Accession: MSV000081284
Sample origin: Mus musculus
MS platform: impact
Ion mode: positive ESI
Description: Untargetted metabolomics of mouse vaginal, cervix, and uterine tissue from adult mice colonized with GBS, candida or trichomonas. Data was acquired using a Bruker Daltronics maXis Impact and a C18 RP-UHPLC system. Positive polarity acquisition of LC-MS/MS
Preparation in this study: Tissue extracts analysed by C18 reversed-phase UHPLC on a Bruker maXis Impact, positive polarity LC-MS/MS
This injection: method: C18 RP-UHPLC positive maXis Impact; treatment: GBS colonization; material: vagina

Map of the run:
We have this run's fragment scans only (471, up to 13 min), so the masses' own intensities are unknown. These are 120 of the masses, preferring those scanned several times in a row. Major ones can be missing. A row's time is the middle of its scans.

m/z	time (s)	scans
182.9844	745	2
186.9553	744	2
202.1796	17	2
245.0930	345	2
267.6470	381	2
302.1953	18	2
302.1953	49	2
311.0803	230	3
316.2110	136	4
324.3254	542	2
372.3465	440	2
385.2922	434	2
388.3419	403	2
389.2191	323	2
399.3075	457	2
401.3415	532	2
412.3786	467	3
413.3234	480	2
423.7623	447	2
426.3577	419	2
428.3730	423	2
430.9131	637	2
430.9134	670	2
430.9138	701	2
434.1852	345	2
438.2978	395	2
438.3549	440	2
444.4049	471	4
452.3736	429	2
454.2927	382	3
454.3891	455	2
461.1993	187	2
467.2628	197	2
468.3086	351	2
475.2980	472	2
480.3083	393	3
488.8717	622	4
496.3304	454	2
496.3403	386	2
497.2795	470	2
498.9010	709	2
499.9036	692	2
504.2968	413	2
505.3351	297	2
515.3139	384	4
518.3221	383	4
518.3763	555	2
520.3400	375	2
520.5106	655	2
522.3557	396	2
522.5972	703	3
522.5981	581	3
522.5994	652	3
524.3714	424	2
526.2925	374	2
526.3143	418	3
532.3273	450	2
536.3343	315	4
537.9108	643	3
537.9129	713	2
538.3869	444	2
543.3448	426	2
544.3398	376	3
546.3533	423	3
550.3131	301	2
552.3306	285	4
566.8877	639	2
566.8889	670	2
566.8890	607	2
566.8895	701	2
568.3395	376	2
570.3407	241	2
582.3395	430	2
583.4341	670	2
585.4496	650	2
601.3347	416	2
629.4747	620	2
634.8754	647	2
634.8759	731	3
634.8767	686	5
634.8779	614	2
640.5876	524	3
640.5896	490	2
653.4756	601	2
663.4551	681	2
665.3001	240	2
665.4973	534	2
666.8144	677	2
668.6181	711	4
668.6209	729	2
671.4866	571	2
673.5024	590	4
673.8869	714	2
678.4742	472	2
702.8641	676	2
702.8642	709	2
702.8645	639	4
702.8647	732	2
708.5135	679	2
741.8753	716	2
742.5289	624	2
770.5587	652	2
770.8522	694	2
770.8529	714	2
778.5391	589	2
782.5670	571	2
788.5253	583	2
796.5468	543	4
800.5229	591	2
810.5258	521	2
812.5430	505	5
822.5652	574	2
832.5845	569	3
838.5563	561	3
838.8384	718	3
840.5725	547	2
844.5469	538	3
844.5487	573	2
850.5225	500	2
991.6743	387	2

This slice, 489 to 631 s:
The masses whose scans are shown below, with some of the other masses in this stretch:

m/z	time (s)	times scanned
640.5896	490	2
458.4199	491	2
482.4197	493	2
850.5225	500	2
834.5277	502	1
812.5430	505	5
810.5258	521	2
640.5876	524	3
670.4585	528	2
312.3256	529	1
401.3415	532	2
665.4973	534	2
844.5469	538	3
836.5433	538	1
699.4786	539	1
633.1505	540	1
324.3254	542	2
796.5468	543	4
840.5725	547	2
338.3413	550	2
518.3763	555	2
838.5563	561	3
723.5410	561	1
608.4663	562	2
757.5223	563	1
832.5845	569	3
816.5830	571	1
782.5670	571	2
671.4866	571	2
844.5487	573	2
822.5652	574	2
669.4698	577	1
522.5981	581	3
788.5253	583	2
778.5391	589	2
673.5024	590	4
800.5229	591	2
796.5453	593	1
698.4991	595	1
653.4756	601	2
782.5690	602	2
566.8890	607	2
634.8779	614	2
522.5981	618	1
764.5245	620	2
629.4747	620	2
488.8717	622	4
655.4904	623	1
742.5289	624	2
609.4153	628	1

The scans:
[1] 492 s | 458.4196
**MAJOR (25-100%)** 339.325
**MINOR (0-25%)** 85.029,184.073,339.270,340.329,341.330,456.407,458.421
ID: Candidate ion formulas, none certain: C27H56NO4+ 0.51. Under C27H56NO4+: fragment formulas: 339.325 C22H43O2+, 85.029 C4H5O2+.

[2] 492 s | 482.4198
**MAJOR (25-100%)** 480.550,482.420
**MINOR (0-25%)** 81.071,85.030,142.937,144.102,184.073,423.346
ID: The ion is C29H56NO4+. This scan alone may not settle the call. Some main peaks are unassigned, so the spectrum may be mixed.

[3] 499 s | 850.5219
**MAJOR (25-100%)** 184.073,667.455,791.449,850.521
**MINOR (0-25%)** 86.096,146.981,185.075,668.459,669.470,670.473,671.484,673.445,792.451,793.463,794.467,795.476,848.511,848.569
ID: Precursor loses C3H9N to 791.449. Low-mass fragments fit 86.096 C5H12N+.

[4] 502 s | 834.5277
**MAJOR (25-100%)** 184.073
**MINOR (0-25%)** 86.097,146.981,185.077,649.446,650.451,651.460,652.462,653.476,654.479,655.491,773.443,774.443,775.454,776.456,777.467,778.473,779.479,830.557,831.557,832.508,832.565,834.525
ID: Tentative composition C44H78NNaO10P+. Estimated probability 0.58. Likely class: Glycerophospholipids.
Fragment ions:
- 775.454 C41H69NaO10P+ (C3H9N lost)
- 777.467 C41H71NaO10P+ (C3H7N lost)
- 834.525 C44H78NNaO10P+ precursor

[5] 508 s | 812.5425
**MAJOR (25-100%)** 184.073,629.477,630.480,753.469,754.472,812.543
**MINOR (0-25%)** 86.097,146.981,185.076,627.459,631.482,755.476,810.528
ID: A weak lead: PC 34:2;O2, C42H80NO10P, [M+Na]+. Estimated probability 0.62.
Fragment ions:
- 86.097 C5H12N+
- 146.981 C2H5NaO4P+
- 753.469 C39H71NaO10P+ (C3H9N lost)
- 812.543 C42H80NNaO10P+ precursor

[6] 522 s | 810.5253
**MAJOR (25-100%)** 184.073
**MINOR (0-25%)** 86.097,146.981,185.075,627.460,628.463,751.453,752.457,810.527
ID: Ion C44H77NO10P+, likely [M+H]+ of C44H76NO10P; structure open. Estimated probability 0.81. Likely class: Glycerophospholipids. This scan alone may not settle the call.
Fragment ions:
- 751.453 C41H68O10P+ (C3H9N lost)
- 810.527 C44H77NO10P+ precursor
Possible structures (probability):
- CCCCCCCCCCCCCCCC(=O)OCC(COP(=O)([O-])OCC[N+](C)(C)C)OC(=O)CCCC=CCC1C=CC(=O)C1=CC1OC1CCCCC as [M+H]+ (3%)
- CCCCCC=CC=CC(=O)CCCCCCCC(=O)OC(COC(=O)CCCCCCCCc1oc(CCC)c(C)c1C)COP(=O)(O)OCC[N+](C)(C)C as [M+H]+ (3%)
- CCC=CCC(O)C=CC=CCCCCCCCC(=O)OC(COC(=O)CCCCCCCCc1oc(CCC)c(C)c1C)COP(=O)(O)OCC[N+](C)(C)C as [M+H]+ (3%)
- CCC=CCC(O)C=CC=CCCCCCCCC(=O)OCC(COP(=O)(O)OCC[N+](C)(C)C)OC(=O)CCCCCCCCc1oc(CCC)c(C)c1C as [M+H]+ (3%)
- other (88%)

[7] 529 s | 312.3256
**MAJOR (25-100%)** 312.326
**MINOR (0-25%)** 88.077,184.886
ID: The ion is C20H42NO+. This scan alone may not settle the call. Estimated probability 0.97.
Fragment ions:
- 88.077 C4H10NO+
- 312.326 C20H42NO+ precursor

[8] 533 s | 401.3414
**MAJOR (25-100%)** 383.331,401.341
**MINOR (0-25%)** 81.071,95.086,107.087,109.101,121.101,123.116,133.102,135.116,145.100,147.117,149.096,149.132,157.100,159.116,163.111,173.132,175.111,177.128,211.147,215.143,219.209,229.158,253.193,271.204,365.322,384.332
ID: The ion is C27H45O2+. This scan alone may not settle the call. Estimated probability 0.98.
Fragment ions:
- 81.071 C6H9+
- 95.086 C7H11+
- 109.101 C8H13+
- 121.101 C9H13+
- 123.116 C9H15+
- 133.102 C10H13+
- 135.116 C10H15+
- 145.100 C11H13+
- 147.117 C11H15+
- 149.096 C10H13O+
- 149.132 C11H17+
- 159.116 C12H15+
- 163.111 C11H15O+
- 173.132 C13H17+
- 175.111 C12H15O+
- 177.128 C12H17O+
- 211.147 C16H19+
- 215.143 C15H19O+ (C12H26O lost)
- 229.158 C16H21O+ (C11H24O lost)
- 271.204 C19H27O+ (C8H18O lost)
- 383.331 C27H43O+ (H2O lost)
- 401.341 C27H45O2+ precursor
Possible structures for C27H44O2 [M+H]+ (probability):
- 7-Oxocholesterol, CC(C)CCCC(C)C1CCC2C3C(=O)C=C4CC(O)CCC4(C)C3CCC12C (25%)
- alfacalcidol, C=C1C(=CC=C2CCCC3(C)C2CCC3C(C)CCCC(C)C)CC(O)CC1O (16%)
- Calcidiol, C=C1CCC(O)CC1=CC=C1CCCC2(C)C1CCC2C(C)CCCC(C)(C)O (9%)
- other (50%)

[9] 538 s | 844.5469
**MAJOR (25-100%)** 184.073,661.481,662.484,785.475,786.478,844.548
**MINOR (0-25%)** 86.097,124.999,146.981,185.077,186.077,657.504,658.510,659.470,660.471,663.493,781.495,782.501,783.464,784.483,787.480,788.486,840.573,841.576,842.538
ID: Tentative composition C46H80NNaO9P+. Estimated probability 0.79. Likely class: Glycerophospholipids. Another ion of the same compound would help confirm this.
Fragment ions:
- 86.097 C5H12N+
- 146.981 C2H5NaO4P+
- 659.470 C43H63O5+
- 785.475 C43H71NaO9P+ (C3H9N lost)
- 786.478 C43H72NaO9P+•
- 844.548 C46H80NNaO9P+ precursor

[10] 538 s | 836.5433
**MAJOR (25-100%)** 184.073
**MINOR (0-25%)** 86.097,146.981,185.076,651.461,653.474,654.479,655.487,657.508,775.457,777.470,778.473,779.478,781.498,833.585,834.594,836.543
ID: Tentative composition C44H80NNaO10P+. Another ion of the same compound would help confirm this. Estimated probability 0.65.
Fragment ions:
- 777.470 C41H71NaO10P+ (C3H9N lost)
- 781.498 C41H75NaO10P+ (C3H5N lost)
- 836.543 C44H80NNaO10P+ precursor

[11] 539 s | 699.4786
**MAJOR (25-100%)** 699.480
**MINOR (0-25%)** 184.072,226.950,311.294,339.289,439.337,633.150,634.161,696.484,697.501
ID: Tentative composition C38H69NO8P+. What was isolated is the M+1 isotope of that ion.

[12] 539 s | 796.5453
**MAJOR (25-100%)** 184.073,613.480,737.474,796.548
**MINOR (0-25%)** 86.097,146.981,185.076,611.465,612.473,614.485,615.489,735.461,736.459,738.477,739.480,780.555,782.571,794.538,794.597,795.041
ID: Tentative composition C42H80NNaO9P+. Estimated probability 0.64. Likely class: Glycerophospholipids.
Fragment ions:
- 146.981 C2H5NaO4P+
- 737.474 C39H71NaO9P+ (C3H9N lost)
- 796.548 C42H80NNaO9P+ precursor

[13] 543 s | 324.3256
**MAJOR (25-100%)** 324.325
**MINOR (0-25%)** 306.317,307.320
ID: Ion C21H42NO+, likely [M+H]+ of C21H41NO; structure open. Estimated probability 0.76.
Fragment ions:
- 306.317 C21H40N+ (H2O lost)
- 324.325 C21H42NO+ precursor

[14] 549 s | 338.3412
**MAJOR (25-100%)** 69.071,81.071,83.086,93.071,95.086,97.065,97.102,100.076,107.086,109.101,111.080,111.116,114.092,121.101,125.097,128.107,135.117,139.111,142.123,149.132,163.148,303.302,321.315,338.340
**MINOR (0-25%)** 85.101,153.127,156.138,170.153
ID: Ion C22H44NO+, likely [M+H]+ of C22H43NO; structure open. Estimated probability 0.97. Likely class: Fatty Acyls.
Fragment ions:
- 83.086 C6H11+
- 85.101 C6H13+
- 95.086 C7H11+
- 97.065 C6H9O+
- 97.102 C7H13+
- 100.076 C5H10NO+
- 107.086 C8H11+
- 109.101 C8H13+
- 111.080 C7H11O+
- 111.116 C8H15+
- 114.092 C6H12NO+
- 121.101 C9H13+
- 125.097 C8H13O+
- 128.107 C7H14NO+
- 135.117 C10H15+
- 139.111 C9H15O+ (C13H29N lost)
- 142.123 C8H16NO+ (C14H28 lost)
- 149.132 C11H17+
- 153.127 C10H17O+ (C12H27N lost)
- 156.138 C9H18NO+ (C13H26 lost)
- 163.148 C12H19+
- 321.315 C22H41O+ (NH3 lost)
- 338.340 C22H44NO+ precursor

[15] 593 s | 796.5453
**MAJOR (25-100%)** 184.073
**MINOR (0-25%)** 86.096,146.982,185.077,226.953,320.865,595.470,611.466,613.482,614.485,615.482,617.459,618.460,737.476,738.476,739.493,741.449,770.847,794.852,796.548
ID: Tentative composition C42H80NNaO9P+. Estimated probability 0.64.
Fragment ions:
- 146.982 C2H5NaO4P+
- 737.476 C39H71NaO9P+ (C3H9N lost)
- 796.548 C42H80NNaO9P+ precursor

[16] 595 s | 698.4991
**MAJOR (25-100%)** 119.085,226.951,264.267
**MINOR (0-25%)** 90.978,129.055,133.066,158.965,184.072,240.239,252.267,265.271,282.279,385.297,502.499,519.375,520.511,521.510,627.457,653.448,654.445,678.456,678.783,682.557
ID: Low-mass fragments fit 129.055 C6H9O3+, 119.085 C9H11+.

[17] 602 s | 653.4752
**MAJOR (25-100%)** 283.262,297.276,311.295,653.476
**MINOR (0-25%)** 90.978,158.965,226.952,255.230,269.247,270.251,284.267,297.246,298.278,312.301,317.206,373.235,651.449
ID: Tentative composition C39H66NaO6+. Another ion of the same compound would help confirm this.

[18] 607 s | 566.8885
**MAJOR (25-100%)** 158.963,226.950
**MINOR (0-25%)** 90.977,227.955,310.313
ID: Likely salt cluster ion. Estimated probability 0.80.

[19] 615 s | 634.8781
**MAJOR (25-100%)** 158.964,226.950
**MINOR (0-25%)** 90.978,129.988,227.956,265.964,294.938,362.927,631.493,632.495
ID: Likely salt cluster ion. Estimated probability 0.80.

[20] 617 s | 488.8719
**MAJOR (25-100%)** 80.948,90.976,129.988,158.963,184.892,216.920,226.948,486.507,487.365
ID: Likely inorganic or metal-containing ion. Estimated probability 0.80.

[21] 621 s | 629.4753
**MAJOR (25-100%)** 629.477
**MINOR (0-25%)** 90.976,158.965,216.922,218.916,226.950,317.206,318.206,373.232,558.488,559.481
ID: Tentative composition C37H66NaO6+. This scan alone may not settle the call.

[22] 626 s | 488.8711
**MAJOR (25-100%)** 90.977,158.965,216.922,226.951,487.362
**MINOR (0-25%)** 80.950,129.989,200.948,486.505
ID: Likely inorganic or metal-containing ion. Estimated probability 0.80.

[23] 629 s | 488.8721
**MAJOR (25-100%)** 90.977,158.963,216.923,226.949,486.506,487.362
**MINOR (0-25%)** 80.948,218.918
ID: Likely inorganic or metal-containing ion. Estimated probability 0.80.

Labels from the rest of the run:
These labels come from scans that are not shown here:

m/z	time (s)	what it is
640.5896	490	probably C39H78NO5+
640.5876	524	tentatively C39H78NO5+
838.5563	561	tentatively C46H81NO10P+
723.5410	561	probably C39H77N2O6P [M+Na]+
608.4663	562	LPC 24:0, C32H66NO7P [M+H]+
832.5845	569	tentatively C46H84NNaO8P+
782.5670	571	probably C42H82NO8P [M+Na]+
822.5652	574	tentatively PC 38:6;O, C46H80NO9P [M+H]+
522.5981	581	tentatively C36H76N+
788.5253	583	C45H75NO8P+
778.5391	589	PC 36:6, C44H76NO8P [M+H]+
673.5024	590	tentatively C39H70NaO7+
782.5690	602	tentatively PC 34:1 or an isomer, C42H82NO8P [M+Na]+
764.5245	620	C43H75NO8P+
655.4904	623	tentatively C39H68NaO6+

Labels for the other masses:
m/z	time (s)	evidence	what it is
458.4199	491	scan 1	unassigned
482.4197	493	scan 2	probably C29H56NO4+ (the spectrum may be mixed)
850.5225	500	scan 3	unassigned
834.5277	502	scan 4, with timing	tentatively C44H78NNaO10P+, though it may just be [M+2Na-H]+ of the molecule that gives 812.5430 (tentatively PC 34:2;O2)
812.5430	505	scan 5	tentatively PC 34:2;O2, C42H80NO10P [M+Na]+
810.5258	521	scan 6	probably C44H76NO10P [M+H]+
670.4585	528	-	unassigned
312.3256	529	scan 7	probably C20H42NO+
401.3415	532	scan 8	probably C27H45O2+
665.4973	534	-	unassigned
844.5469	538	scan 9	tentatively C46H80NNaO9P+
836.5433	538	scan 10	tentatively C44H80NNaO10P+
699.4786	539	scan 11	perhaps an isotope peak of C38H69NO8P+
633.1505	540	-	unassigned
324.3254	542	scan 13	probably C21H41NO [M+H]+
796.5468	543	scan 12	tentatively C42H80NNaO9P+
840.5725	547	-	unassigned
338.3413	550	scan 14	probably C22H43NO [M+H]+
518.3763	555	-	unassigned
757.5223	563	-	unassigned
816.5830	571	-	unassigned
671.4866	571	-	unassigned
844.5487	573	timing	probably [M+Na]+ of the molecule that gives 822.5652 (tentatively PC 38:6;O)
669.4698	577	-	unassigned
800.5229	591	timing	probably [M+Na]+ of the molecule that gives 778.5391 (PC 36:6)
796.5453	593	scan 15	tentatively C42H80NNaO9P+
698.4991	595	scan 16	unassigned
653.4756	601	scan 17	tentatively C39H66NaO6+
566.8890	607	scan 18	probably a salt cluster ion
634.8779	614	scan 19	probably a salt cluster ion
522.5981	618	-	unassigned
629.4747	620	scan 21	tentatively C37H66NaO6+
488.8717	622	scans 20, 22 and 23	probably an inorganic or metal-containing ion
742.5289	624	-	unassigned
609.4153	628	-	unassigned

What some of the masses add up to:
- At 574 s, 2 masses probably come from one molecule, tentatively PC 38:6;O (C46H80NO9P): 822.5652 [M+H]+ and 844.5487 [M+Na]+.
- At 589 s, 2 masses probably come from one molecule, PC 36:6 (C44H76NO8P): 778.5391 [M+H]+ and 800.5229 [M+Na]+.